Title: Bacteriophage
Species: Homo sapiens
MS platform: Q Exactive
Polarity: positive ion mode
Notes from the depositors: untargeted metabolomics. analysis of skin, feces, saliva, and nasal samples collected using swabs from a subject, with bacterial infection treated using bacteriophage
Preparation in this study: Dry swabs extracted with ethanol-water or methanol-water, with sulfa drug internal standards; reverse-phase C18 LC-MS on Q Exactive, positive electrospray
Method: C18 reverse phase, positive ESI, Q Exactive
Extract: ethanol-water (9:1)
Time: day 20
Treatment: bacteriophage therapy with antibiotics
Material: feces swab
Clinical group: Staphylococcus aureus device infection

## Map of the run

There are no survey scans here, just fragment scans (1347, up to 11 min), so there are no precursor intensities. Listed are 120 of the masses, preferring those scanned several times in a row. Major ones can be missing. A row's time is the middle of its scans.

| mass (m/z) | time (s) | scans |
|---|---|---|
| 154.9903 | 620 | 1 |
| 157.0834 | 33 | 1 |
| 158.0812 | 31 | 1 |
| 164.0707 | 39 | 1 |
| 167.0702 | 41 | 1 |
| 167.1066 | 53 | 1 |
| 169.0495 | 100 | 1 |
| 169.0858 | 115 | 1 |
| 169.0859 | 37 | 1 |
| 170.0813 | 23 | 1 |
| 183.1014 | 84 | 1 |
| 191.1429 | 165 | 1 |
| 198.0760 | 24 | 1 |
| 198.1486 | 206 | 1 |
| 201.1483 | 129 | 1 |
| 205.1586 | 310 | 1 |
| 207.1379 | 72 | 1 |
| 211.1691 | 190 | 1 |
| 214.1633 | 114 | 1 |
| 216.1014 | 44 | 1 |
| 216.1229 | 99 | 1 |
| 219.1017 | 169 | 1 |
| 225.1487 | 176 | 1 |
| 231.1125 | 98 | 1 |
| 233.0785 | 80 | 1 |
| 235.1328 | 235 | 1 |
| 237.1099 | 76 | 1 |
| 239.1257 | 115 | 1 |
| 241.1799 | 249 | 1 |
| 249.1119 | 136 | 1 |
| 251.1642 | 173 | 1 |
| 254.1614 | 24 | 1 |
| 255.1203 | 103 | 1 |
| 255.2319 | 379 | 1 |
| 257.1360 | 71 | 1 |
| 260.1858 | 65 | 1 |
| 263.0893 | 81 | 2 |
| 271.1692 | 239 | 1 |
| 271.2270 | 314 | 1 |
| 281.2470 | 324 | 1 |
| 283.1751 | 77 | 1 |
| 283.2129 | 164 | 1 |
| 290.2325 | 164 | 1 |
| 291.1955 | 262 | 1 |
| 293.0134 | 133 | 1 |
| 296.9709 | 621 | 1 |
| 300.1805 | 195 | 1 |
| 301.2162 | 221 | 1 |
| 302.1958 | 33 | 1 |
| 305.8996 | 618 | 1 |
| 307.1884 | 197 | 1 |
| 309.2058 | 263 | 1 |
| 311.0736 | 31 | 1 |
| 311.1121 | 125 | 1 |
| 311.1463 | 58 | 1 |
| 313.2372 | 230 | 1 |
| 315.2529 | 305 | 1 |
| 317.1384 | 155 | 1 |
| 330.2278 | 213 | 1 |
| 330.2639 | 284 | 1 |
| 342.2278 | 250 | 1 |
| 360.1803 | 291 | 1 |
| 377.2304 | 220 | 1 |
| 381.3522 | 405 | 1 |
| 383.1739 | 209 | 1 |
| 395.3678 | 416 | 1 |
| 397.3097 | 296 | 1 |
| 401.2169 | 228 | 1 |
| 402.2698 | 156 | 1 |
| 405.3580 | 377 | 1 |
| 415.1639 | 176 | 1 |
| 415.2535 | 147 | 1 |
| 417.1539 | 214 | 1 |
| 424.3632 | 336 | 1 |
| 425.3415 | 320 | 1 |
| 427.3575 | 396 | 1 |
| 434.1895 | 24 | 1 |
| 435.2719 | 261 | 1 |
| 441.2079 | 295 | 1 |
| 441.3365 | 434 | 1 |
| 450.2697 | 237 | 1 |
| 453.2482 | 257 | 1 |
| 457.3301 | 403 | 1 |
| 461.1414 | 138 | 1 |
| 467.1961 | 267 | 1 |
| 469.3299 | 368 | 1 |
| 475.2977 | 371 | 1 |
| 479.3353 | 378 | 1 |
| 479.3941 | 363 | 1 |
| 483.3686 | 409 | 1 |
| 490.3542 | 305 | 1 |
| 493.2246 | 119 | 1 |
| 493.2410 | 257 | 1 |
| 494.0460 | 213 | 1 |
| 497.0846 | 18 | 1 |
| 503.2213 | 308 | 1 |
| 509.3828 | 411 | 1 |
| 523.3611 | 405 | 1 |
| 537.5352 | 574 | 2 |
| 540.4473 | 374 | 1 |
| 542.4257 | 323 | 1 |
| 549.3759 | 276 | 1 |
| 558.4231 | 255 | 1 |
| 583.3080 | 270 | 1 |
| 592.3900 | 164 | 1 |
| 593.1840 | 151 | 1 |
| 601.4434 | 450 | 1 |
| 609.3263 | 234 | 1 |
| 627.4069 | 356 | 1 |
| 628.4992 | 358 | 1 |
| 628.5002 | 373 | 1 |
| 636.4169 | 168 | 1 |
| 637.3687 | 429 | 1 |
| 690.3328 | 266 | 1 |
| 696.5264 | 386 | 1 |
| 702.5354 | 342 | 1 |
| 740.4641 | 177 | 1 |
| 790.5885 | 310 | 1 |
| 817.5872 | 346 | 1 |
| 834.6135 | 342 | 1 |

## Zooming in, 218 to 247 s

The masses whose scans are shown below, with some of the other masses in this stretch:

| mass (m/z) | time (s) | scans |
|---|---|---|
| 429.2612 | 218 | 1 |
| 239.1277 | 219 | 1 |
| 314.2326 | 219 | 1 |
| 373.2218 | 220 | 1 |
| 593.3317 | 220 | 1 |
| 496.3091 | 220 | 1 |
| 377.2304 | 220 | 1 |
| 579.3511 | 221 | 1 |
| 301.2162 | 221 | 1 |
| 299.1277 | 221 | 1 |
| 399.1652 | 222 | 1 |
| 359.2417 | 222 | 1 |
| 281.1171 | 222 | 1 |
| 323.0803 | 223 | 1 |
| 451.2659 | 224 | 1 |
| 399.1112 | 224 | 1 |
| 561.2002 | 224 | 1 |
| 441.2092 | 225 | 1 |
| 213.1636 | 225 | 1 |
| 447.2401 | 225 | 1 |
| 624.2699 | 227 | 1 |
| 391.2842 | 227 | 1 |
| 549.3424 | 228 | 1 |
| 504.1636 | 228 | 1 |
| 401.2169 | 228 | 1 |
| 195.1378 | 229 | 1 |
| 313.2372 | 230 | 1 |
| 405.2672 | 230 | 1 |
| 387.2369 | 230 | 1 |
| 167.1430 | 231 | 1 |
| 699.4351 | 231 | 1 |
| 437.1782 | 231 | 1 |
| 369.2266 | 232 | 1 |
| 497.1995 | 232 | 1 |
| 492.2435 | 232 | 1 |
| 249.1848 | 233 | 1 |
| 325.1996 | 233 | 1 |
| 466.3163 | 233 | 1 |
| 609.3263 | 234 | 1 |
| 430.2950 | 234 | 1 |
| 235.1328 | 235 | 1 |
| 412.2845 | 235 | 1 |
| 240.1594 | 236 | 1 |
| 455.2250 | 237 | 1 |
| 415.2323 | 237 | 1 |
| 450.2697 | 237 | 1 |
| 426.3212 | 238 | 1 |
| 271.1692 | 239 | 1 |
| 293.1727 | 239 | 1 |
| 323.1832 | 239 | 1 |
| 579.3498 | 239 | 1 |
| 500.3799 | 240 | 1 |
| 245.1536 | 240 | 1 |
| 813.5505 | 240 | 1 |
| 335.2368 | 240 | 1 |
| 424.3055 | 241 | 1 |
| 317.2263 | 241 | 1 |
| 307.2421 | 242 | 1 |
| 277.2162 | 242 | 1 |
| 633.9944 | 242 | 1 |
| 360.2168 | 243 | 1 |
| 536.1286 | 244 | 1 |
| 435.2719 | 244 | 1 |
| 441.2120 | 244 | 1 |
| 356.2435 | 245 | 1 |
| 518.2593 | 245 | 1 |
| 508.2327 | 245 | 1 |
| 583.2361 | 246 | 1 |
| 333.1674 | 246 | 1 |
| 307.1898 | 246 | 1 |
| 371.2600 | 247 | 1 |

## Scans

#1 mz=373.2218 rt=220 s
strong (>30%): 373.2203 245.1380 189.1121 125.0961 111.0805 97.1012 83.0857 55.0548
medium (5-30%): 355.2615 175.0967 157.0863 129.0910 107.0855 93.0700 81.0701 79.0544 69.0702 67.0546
Tentative composition C19H33O7+.
Annotated peaks:
m/z 55.0548 C4H7+
m/z 67.0546 C5H7+
m/z 69.0702 C5H9+
m/z 79.0544 C6H7+
m/z 81.0701 C6H9+
m/z 83.0857 C6H11+
m/z 93.0700 C7H9+
m/z 97.1012 C7H13+
m/z 107.0855 C8H11+
m/z 111.0805 C7H11O+
m/z 125.0961 C8H13O+
m/z 129.0910 C7H13O2+
m/z 157.0863 C8H13O3+
m/z 175.0967 C8H15O4+
m/z 189.1121 C9H17O4+
m/z 245.1380 C12H21O5+
m/z 373.2203 C19H33O7+ (precursor)

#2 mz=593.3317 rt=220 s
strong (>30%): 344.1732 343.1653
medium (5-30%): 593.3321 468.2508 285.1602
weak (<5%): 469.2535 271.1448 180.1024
Ion C33H45N4O6+, likely [M+H]+ of C33H44N4O6; structure open. Likely class: Tetrapyrroles and derivatives.
Candidates for C33H44N4O6 [M+H]+, with the chance of each:
CCC1=C(C)C(Cc2[nH]c(C=C3N=C(CC4NC(=O)C(C)C4CC)C(C)=C3CCC(=O)O)c(CCC(=O)O)c2C)NC1=O (in silico) 0.16
something else 0.84
Annotated peaks:
m/z 285.1602 C17H21N2O2+
m/z 343.1653 C19H23N2O4+
m/z 344.1732 C19H24N2O4+•
m/z 593.3321 C33H45N4O6+ (precursor)

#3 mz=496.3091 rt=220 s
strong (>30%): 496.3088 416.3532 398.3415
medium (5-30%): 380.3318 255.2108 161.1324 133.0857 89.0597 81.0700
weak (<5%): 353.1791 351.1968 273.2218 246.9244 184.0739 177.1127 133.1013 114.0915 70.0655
Ion C27H46NO5S+, likely [M+H]+ of C27H45NO5S; structure open. Likely class: Steroids and steroid derivatives.
Candidates for C27H45NO5S [M+H]+, with the chance of each:
CC1CCC2(NC1)OC1CC3C4CCC5CC(OS(=O)(=O)O)CCC5(C)C4CCC3(C)C1C2C (in silico) 0.19
something else 0.81
Annotated peaks:
m/z 70.0655 C4H8N+
m/z 81.0700 C6H9+
m/z 114.0915 C6H12NO+
m/z 133.1013 C10H13+
m/z 161.1324 C12H17+
m/z 255.2108 C19H27+
m/z 273.2218 C19H29O+
m/z 353.1791 C19H29O4S+
m/z 398.3415 C27H44NO+
m/z 416.3532 C27H46NO2+
m/z 496.3088 C27H46NO5S+ (precursor)

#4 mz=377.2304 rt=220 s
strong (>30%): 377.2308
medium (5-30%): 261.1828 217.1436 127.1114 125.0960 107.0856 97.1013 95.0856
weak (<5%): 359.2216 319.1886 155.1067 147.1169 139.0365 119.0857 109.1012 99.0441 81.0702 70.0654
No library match. No confident formula. Low-mass fragments fit 155.1067 C9H15O2+, 147.1169 C11H15+, 127.1114 C8H15O+, 125.0960 C8H13O+, 119.0857 C9H11+, 109.1012 C8H13+, 107.0856 C8H11+, 99.0441 C5H7O2+, 97.1013 C7H13+, 95.0856 C7H11+, 81.0702 C6H9+, 70.0654 C4H8N+. Commonly read as 70.0654 (proline immonium), though other structures fit.

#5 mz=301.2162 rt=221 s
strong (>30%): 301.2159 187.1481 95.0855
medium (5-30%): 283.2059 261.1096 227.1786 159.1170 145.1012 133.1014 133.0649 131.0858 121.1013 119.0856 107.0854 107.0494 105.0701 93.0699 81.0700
Ion formula C20H29O2+; adduct and structure open.
Annotated peaks:
m/z 81.0700 C6H9+
m/z 93.0699 C7H9+
m/z 95.0855 C7H11+
m/z 105.0701 C8H9+
m/z 107.0494 C7H7O+
m/z 107.0854 C8H11+
m/z 119.0856 C9H11+
m/z 121.1013 C9H13+
m/z 131.0858 C10H11+
m/z 133.0649 C9H9O+
m/z 133.1014 C10H13+
m/z 145.1012 C11H13+
m/z 159.1170 C12H15+
m/z 187.1481 C14H19+
m/z 227.1786 C17H23+
m/z 283.2059 C20H27O+
m/z 301.2159 C20H29O2+ (precursor)

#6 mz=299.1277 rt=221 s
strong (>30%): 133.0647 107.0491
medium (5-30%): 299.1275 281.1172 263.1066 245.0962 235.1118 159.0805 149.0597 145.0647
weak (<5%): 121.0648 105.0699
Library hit: Enterolactone; C18H18O4; [M+H]+; O=C1OCC(Cc2cccc(O)c2)C1Cc1cccc(O)c1.
Annotated peaks:
m/z 105.0699 C8H9+
m/z 107.0491 C7H7O+ (*Cc1cccc(O)c1)
m/z 121.0648 C8H9O+
m/z 133.0647 C9H9O+
m/z 145.0647 C10H9O+
m/z 149.0597 C9H9O2+
m/z 159.0805 C11H11O+
m/z 235.1118 C17H15O+
m/z 245.0962 C18H13O+
m/z 263.1066 C18H15O2+
m/z 281.1172 C18H17O3+
m/z 299.1275 C18H19O4+ (precursor)

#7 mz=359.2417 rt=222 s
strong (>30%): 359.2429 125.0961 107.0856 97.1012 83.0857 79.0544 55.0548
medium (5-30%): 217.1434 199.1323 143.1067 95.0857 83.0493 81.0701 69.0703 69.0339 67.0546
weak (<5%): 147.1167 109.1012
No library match. No confident formula. Low-mass fragments fit 143.1067 C8H15O2+, 125.0961 C8H13O+, 107.0856 C8H11+, 97.1012 C7H13+, 95.0857 C7H11+, 83.0857 C6H11+, 83.0493 C5H7O+, 81.0701 C6H9+, 79.0544 C6H7+, 69.0703 C5H9+, 69.0339 C4H5O+, 67.0546 C5H7+.

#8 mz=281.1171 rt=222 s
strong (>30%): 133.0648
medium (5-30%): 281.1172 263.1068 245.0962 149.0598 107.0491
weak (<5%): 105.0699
Comes out with scan 6, and the two masses fit one molecule, C18H18O4, as [M+H]+ there and [M+H-H2O]+ here. That would make the ion C18H17O3+.
Annotated peaks:
m/z 107.0491 C7H7O+
m/z 133.0648 C9H9O+
m/z 149.0598 C9H9O2+
m/z 245.0962 C18H13O+
m/z 263.1068 C18H15O2+
m/z 281.1172 C18H17O3+ (precursor)

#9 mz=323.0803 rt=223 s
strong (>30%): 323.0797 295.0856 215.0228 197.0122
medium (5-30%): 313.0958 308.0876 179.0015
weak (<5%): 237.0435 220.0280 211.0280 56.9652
Likely metal adduct ion.

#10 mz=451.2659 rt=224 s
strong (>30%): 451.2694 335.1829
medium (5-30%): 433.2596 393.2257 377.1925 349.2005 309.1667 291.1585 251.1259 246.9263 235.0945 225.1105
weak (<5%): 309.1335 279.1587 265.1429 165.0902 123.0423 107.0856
Ion C23H40NaO7+, likely [M+Na]+ of C23H40O7; structure open. A better scan would help confirm this.
Annotated peaks:
m/z 123.0423 C5H8NaO2+
m/z 165.0902 C10H13O2+
m/z 225.1105 C10H18NaO4+
m/z 235.0945 C11H16NaO4+
m/z 251.1259 C12H20NaO4+
m/z 265.1429 C15H21O4+
m/z 309.1667 C15H26NaO5+
m/z 335.1829 C17H28NaO5+
m/z 349.2005 C20H29O5+
m/z 377.1925 C19H30NaO6+
m/z 393.2257 C20H34NaO6+
m/z 451.2694 C23H40NaO7+ (precursor)

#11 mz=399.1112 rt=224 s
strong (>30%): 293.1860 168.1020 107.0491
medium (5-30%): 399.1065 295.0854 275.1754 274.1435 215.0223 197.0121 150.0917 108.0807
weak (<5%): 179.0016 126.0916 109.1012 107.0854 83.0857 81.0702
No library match. No confident formula. Low-mass fragments fit 168.1020 C9H14NO2+, 150.0917 C9H12NO+, 108.0807 C7H10N+, 107.0491 C7H7O+.

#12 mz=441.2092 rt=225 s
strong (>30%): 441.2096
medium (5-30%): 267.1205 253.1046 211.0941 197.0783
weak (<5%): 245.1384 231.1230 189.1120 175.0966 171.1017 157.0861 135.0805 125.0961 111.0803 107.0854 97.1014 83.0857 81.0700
Tentative composition C20H34NaO9+.
Annotated peaks:
m/z 81.0700 C6H9+
m/z 83.0857 C6H11+
m/z 97.1014 C7H13+
m/z 107.0854 C8H11+
m/z 111.0803 C7H11O+
m/z 125.0961 C8H13O+
m/z 135.0805 C9H11O+
m/z 157.0861 C8H13O3+
m/z 171.1017 C9H15O3+
m/z 175.0966 C8H15O4+
m/z 189.1120 C9H17O4+
m/z 197.0783 C8H14NaO4+
m/z 211.0941 C9H16NaO4+
m/z 231.1230 C11H19O5+
m/z 245.1384 C12H21O5+
m/z 253.1046 C11H18NaO5+
m/z 267.1205 C12H20NaO5+
m/z 441.2096 C20H34NaO9+ (precursor)

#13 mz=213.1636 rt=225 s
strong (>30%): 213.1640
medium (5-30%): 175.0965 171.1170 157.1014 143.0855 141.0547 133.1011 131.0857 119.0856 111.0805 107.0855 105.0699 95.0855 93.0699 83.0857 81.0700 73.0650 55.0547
Tentative composition C16H21+.
Annotated peaks:
m/z 55.0547 C4H7+
m/z 81.0700 C6H9+
m/z 83.0857 C6H11+
m/z 93.0699 C7H9+
m/z 95.0855 C7H11+
m/z 105.0699 C8H9+
m/z 107.0855 C8H11+
m/z 119.0856 C9H11+
m/z 131.0857 C10H11+
m/z 133.1011 C10H13+
m/z 143.0855 C11H11+
m/z 157.1014 C12H13+
m/z 171.1170 C13H15+
m/z 213.1640 C16H21+ (precursor)

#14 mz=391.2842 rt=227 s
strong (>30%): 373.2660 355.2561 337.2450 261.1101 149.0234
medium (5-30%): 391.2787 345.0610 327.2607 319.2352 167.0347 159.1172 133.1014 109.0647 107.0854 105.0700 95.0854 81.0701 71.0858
Ion formula C24H39O4+; adduct and structure open.

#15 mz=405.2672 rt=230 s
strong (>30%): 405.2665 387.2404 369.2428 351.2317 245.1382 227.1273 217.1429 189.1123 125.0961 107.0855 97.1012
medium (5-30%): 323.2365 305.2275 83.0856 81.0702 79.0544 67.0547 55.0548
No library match. No confident formula. Low-mass fragments fit 125.0961 C8H13O+, 107.0855 C8H11+, 97.1012 C7H13+, 83.0856 C6H11+, 81.0702 C6H9+, 79.0544 C6H7+, 67.0547 C5H7+.

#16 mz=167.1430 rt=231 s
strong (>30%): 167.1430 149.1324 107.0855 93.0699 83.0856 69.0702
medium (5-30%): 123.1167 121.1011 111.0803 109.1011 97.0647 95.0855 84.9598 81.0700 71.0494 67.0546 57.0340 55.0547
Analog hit: 12-Hydroxy lauric acid | O=C(O)CCCCCCCCCCCO | [M+H-2H2O]+ | delta -14.0157 | -CH2. 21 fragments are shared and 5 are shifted. That gives C11H19O+.
Annotated peaks:
m/z 55.0547 C4H7+
m/z 57.0340 C3H5O+
m/z 67.0546 C5H7+
m/z 69.0702 C5H9+
m/z 71.0494 C4H7O+
m/z 81.0700 C6H9+
m/z 83.0856 C6H11+
m/z 93.0699 C7H9+
m/z 95.0855 C7H11+
m/z 97.0647 C6H9O+
m/z 107.0855 C8H11+
m/z 109.1011 C8H13+
m/z 111.0803 C7H11O+
m/z 121.1011 C9H13+
m/z 123.1167 C9H15+
m/z 149.1324 C11H17+
m/z 167.1430 C11H19O+ (precursor)

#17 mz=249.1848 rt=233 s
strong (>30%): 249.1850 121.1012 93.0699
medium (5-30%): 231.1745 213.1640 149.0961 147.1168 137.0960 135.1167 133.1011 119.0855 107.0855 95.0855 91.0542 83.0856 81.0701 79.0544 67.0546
Ion formula C16H25O2+; adduct and structure open.
Annotated peaks:
m/z 67.0546 C5H7+
m/z 79.0544 C6H7+
m/z 81.0701 C6H9+
m/z 83.0856 C6H11+
m/z 91.0542 C7H7+
m/z 93.0699 C7H9+
m/z 95.0855 C7H11+
m/z 107.0855 C8H11+
m/z 119.0855 C9H11+
m/z 121.1012 C9H13+
m/z 133.1011 C10H13+
m/z 135.1167 C10H15+
m/z 137.0960 C9H13O+
m/z 147.1168 C11H15+
m/z 149.0961 C10H13O+
m/z 213.1640 C16H21+
m/z 231.1745 C16H23O+
m/z 249.1850 C16H25O2+ (precursor)

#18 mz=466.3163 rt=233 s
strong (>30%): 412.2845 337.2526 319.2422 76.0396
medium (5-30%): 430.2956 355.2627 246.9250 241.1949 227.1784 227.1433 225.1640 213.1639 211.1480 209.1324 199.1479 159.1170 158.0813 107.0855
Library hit: glycocholic acid; C26H43NO6; [M+H]+; CC(CCC(=O)NCC(=O)O)C1CCC2C3C(O)CC4CC(O)CCC4(C)C3CC(O)C12C. (Lipids and lipid-like molecules / Steroids and steroid derivatives).
Annotated peaks:
m/z 76.0396 C2H6NO2+
m/z 107.0855 C8H11+
m/z 158.0813 C7H12NO3+ (*C(C)CCC(=O)NCC(=O)O)
m/z 159.1170 C12H15+
m/z 199.1479 C15H19+
m/z 209.1324 C16H17+
m/z 211.1480 C16H19+
m/z 213.1639 C16H21+
m/z 225.1640 C17H21+
m/z 227.1433 C16H19O+
m/z 241.1949 C18H25+
m/z 319.2422 C24H31+
m/z 337.2526 C24H33O+
m/z 412.2845 C26H38NO3+
m/z 430.2956 C26H40NO4+

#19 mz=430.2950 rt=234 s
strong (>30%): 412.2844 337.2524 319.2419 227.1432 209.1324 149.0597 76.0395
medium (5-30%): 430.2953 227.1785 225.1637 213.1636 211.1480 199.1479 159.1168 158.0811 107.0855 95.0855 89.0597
Elutes with scan 18, and the two masses fit one molecule, C26H43NO6, as [M+H]+ there and [M+H-2H2O]+ here. So this ion is probably C26H40NO4+.
Annotated peaks:
m/z 76.0395 C2H6NO2+
m/z 95.0855 C7H11+
m/z 107.0855 C8H11+
m/z 149.0597 C9H9O2+
m/z 158.0811 C7H12NO3+
m/z 159.1168 C12H15+
m/z 199.1479 C15H19+
m/z 209.1324 C16H17+
m/z 211.1480 C16H19+
m/z 213.1636 C16H21+
m/z 225.1637 C17H21+
m/z 227.1432 C16H19O+
m/z 227.1785 C17H23+
m/z 319.2419 C24H31+
m/z 337.2524 C24H33O+
m/z 412.2844 C26H38NO3+
m/z 430.2953 C26H40NO4+ (precursor)

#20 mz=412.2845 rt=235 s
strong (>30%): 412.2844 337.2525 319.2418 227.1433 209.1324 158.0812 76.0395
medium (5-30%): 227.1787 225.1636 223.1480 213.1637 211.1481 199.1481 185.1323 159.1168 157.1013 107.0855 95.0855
Ion formula C26H38NO3+; adduct and structure open. Likely class: Steroids and steroid derivatives.
Annotated peaks:
m/z 76.0395 C2H6NO2+
m/z 95.0855 C7H11+
m/z 107.0855 C8H11+
m/z 157.1013 C12H13+
m/z 158.0812 C7H12NO3+
m/z 159.1168 C12H15+
m/z 185.1323 C14H17+
m/z 199.1481 C15H19+
m/z 209.1324 C16H17+
m/z 211.1481 C16H19+
m/z 213.1637 C16H21+
m/z 223.1480 C17H19+
m/z 225.1636 C17H21+
m/z 227.1433 C16H19O+
m/z 227.1787 C17H23+
m/z 319.2418 C24H31+
m/z 337.2525 C24H33O+
m/z 412.2844 C26H38NO3+ (precursor)

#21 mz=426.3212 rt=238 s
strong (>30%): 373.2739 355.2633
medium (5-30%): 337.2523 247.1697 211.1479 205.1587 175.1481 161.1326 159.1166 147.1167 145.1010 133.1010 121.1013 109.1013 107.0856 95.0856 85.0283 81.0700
C24H40O5, [M+NH4]+: cholic acid or an isomer (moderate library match). CC(CCC(=O)O)C1CCC2C3C(O)CC4CC(O)CCC4(C)C3CC(O)C12C. Compound class: Steroids and steroid derivatives.
Annotated peaks:
m/z 81.0700 C6H9+
m/z 95.0856 C7H11+
m/z 107.0856 C8H11+
m/z 109.1013 C8H13+
m/z 121.1013 C9H13+
m/z 133.1010 C10H13+
m/z 145.1010 C11H13+
m/z 147.1167 C11H15+
m/z 159.1166 C12H15+
m/z 161.1326 C12H17+
m/z 211.1479 C16H19+
m/z 337.2523 C24H33O+
m/z 355.2633 C24H35O2+
m/z 373.2739 C24H37O3+

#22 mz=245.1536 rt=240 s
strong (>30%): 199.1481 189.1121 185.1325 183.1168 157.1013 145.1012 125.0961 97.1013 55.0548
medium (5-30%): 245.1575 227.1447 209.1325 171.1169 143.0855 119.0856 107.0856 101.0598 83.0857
Ion formula C16H21O2+; adduct and structure open.
Annotated peaks:
m/z 55.0548 C4H7+
m/z 83.0857 C6H11+
m/z 97.1013 C7H13+
m/z 101.0598 C5H9O2+
m/z 107.0856 C8H11+
m/z 119.0856 C9H11+
m/z 125.0961 C8H13O+
m/z 143.0855 C11H11+
m/z 145.1012 C11H13+
m/z 157.1013 C12H13+
m/z 171.1169 C13H15+
m/z 183.1168 C14H15+
m/z 185.1325 C14H17+
m/z 199.1481 C15H19+
m/z 209.1325 C16H17+

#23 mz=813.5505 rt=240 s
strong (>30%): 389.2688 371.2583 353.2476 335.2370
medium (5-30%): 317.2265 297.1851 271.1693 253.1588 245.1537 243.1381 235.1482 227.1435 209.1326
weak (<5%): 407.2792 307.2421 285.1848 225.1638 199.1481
Ion formula C48H77O10+; adduct and structure open. Likely class: Steroids and steroid derivatives.
Annotated peaks:
m/z 199.1481 C15H19+
m/z 209.1326 C16H17+
m/z 225.1638 C17H21+
m/z 227.1435 C16H19O+
m/z 235.1482 C18H19+
m/z 243.1381 C16H19O2+
m/z 245.1537 C16H21O2+
m/z 253.1588 C18H21O+
m/z 271.1693 C18H23O2+
m/z 285.1848 C19H25O2+
m/z 297.1851 C20H25O2+
m/z 307.2421 C23H31+
m/z 317.2265 C24H29+
m/z 335.2370 C24H31O+
m/z 353.2476 C24H33O2+
m/z 371.2583 C24H35O3+
m/z 389.2688 C24H37O4+

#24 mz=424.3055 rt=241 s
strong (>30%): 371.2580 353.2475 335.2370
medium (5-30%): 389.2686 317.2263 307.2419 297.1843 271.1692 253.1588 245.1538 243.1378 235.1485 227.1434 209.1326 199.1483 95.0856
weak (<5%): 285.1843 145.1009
[M+NH4]+ of C24H38O5; best candidate, uncertain: 7-Ketodeoxycholic acid, CC(CCC(=O)O)C1CCC2C3C(=O)CC4CC(O)CCC4(C)C3CC(O)C12C. Likely class: Steroids and steroid derivatives.
Candidates for C24H38O5 [M+NH4]+, with the chance of each:
7-Ketodeoxycholic acid, CC(CCC(=O)O)C1CCC2C3C(=O)CC4CC(O)CCC4(C)C3CC(O)C12C 0.66
something else 0.34
Annotated peaks:
m/z 95.0856 C7H11+
m/z 145.1009 C11H13+
m/z 199.1483 C15H19+
m/z 209.1326 C16H17+
m/z 227.1434 C16H19O+
m/z 307.2419 C23H31+
m/z 335.2370 C24H31O+
m/z 353.2475 C24H33O2+
m/z 371.2580 C24H35O3+
m/z 389.2686 C24H37O4+

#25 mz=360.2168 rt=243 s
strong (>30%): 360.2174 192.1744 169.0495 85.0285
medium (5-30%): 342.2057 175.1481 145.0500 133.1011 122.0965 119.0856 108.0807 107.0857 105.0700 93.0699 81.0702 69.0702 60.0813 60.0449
Tentative composition C21H30NO4+.
Annotated peaks:
m/z 60.0449 C2H6NO+
m/z 60.0813 C3H10N+
m/z 69.0702 C5H9+
m/z 81.0702 C6H9+
m/z 85.0285 C4H5O2+
m/z 93.0699 C7H9+
m/z 105.0700 C8H9+
m/z 107.0857 C8H11+
m/z 108.0807 C7H10N+
m/z 119.0856 C9H11+
m/z 122.0965 C8H12N+
m/z 133.1011 C10H13+
m/z 145.0500 C6H9O4+
m/z 169.0495 C8H9O4+
m/z 175.1481 C13H19+
m/z 192.1744 C13H22N+
m/z 342.2057 C21H28NO3+
m/z 360.2174 C21H30NO4+ (precursor)

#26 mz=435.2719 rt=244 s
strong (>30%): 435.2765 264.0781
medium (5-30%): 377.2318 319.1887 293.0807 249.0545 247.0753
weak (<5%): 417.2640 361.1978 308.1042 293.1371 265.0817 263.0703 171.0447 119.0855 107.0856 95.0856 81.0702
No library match. No confident formula. Low-mass fragments fit 119.0855 C9H11+, 107.0856 C8H11+, 95.0856 C7H11+, 81.0702 C6H9+.

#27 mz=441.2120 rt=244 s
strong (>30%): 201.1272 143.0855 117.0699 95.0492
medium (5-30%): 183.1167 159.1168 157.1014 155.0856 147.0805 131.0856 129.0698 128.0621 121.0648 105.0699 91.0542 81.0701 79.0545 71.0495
Ion C22H33O9+, likely [M+H]+ of C22H32O9; structure open.
Annotated peaks:
m/z 71.0495 C4H7O+
m/z 79.0545 C6H7+
m/z 81.0701 C6H9+
m/z 91.0542 C7H7+
m/z 95.0492 C6H7O+
m/z 105.0699 C8H9+
m/z 117.0699 C9H9+
m/z 121.0648 C8H9O+
m/z 128.0621 C10H8+•
m/z 129.0698 C10H9+
m/z 131.0856 C10H11+
m/z 143.0855 C11H11+
m/z 147.0805 C10H11O+
m/z 155.0856 C12H11+
m/z 157.1014 C12H13+
m/z 159.1168 C12H15+
m/z 183.1167 C14H15+
m/z 201.1272 C14H17O+

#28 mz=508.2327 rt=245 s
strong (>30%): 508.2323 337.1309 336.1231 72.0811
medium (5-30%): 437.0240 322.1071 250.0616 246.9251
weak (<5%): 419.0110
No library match. Candidate ion formulas, none certain: C29H34NO7+, score 0.67. Top candidate: [M+H]+ of C29H33NO7. Under C29H34NO7+: fragments: 336.1231 C20H18NO4+, 322.1071 C19H16NO4+, 72.0811 C4H10N+.

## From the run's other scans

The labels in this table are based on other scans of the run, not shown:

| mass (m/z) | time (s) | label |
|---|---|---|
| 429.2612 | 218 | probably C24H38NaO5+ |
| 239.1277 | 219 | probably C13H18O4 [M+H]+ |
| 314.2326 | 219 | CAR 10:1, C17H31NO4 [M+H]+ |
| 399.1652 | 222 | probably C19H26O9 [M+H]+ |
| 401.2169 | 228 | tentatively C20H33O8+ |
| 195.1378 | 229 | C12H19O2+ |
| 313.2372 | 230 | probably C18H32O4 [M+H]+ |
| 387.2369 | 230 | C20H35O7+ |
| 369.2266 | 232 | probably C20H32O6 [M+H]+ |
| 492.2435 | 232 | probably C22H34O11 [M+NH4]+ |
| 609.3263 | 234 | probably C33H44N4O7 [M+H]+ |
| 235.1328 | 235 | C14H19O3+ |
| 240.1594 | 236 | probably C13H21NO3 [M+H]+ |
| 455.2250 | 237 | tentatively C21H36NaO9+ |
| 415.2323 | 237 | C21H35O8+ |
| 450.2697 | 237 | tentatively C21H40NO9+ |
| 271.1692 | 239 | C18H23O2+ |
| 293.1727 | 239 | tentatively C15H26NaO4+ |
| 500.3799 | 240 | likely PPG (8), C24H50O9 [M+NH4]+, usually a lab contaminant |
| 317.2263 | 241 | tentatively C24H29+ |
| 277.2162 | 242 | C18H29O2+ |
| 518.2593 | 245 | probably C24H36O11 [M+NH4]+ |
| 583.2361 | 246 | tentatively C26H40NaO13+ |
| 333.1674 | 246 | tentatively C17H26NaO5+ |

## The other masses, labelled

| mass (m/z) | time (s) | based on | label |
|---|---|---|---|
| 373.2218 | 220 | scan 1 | tentatively C19H33O7+ |
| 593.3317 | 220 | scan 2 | probably C33H44N4O6 [M+H]+ |
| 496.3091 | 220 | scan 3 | probably C27H45NO5S [M+H]+ |
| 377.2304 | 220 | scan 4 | unknown |
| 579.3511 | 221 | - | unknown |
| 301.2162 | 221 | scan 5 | C20H29O2+ |
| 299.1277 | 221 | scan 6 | putatively Enterolactone, C18H18O4 [M+H]+ |
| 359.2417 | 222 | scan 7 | unknown |
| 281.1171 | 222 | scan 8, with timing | probably [M+H-H2O]+ of the molecule that gives 299.1277 (putatively Enterolactone) |
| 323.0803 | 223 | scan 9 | probably a metal adduct ion |
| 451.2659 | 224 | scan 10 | probably C23H40O7 [M+Na]+ |
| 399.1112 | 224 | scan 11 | unknown |
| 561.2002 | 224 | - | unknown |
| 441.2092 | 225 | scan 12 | tentatively C20H34NaO9+ |
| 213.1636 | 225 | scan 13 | tentatively C16H21+ |
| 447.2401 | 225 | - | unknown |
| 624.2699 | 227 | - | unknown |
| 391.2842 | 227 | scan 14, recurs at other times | probably C24H39O4+ (perhaps background, or a peak's tail) |
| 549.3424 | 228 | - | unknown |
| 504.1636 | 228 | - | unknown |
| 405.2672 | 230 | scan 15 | unknown |
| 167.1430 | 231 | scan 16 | C11H19O+ |
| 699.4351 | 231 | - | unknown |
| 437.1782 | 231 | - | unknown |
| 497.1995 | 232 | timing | probably [M+Na]+ of the molecule that gives 492.2435 (C22H34O11) |
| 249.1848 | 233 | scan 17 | C16H25O2+ |
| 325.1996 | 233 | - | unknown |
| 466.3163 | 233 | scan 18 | putatively glycocholic acid, C26H43NO6 [M+H]+ |
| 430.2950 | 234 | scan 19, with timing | probably [M+H-2H2O]+ of the molecule that gives 466.3163 (putatively glycocholic acid) |
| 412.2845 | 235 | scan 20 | C26H38NO3+ |
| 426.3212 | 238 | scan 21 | tentatively cholic acid or an isomer, C24H40O5 [M+NH4]+ |
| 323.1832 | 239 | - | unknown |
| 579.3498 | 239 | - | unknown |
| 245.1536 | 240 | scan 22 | C16H21O2+ |
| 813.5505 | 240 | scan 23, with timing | probably [2M+H]+ of the molecule that gives 424.3055 (tentatively 7-Ketodeoxycholic acid) |
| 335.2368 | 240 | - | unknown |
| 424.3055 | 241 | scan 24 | tentatively 7-Ketodeoxycholic acid, C24H38O5 [M+NH4]+ |
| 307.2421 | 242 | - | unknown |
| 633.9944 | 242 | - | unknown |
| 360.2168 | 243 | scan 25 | tentatively C21H30NO4+ |
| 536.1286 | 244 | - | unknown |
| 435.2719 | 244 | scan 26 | unknown |
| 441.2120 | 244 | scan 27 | probably C22H32O9 [M+H]+ |
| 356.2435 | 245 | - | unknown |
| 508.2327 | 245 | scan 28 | unknown |
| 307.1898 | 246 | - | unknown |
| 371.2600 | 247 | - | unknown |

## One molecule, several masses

- At 221 s, 2 masses probably come from one molecule, putatively Enterolactone (C18H18O4): 299.1277 [M+H]+ and 281.1171 [M+H-H2O]+.
- At 232 s, 2 masses probably come from one molecule, C22H34O11: 492.2435 [M+NH4]+ and 497.1995 [M+Na]+.
- At 233 s, 2 masses probably come from one molecule, putatively glycocholic acid (C26H43NO6): 466.3163 [M+H]+ and 430.2950 [M+H-2H2O]+.
- At 241 s, 2 masses probably come from one molecule, tentatively 7-Ketodeoxycholic acid (C24H38O5): 424.3055 [M+NH4]+ and 813.5505 [2M+H]+.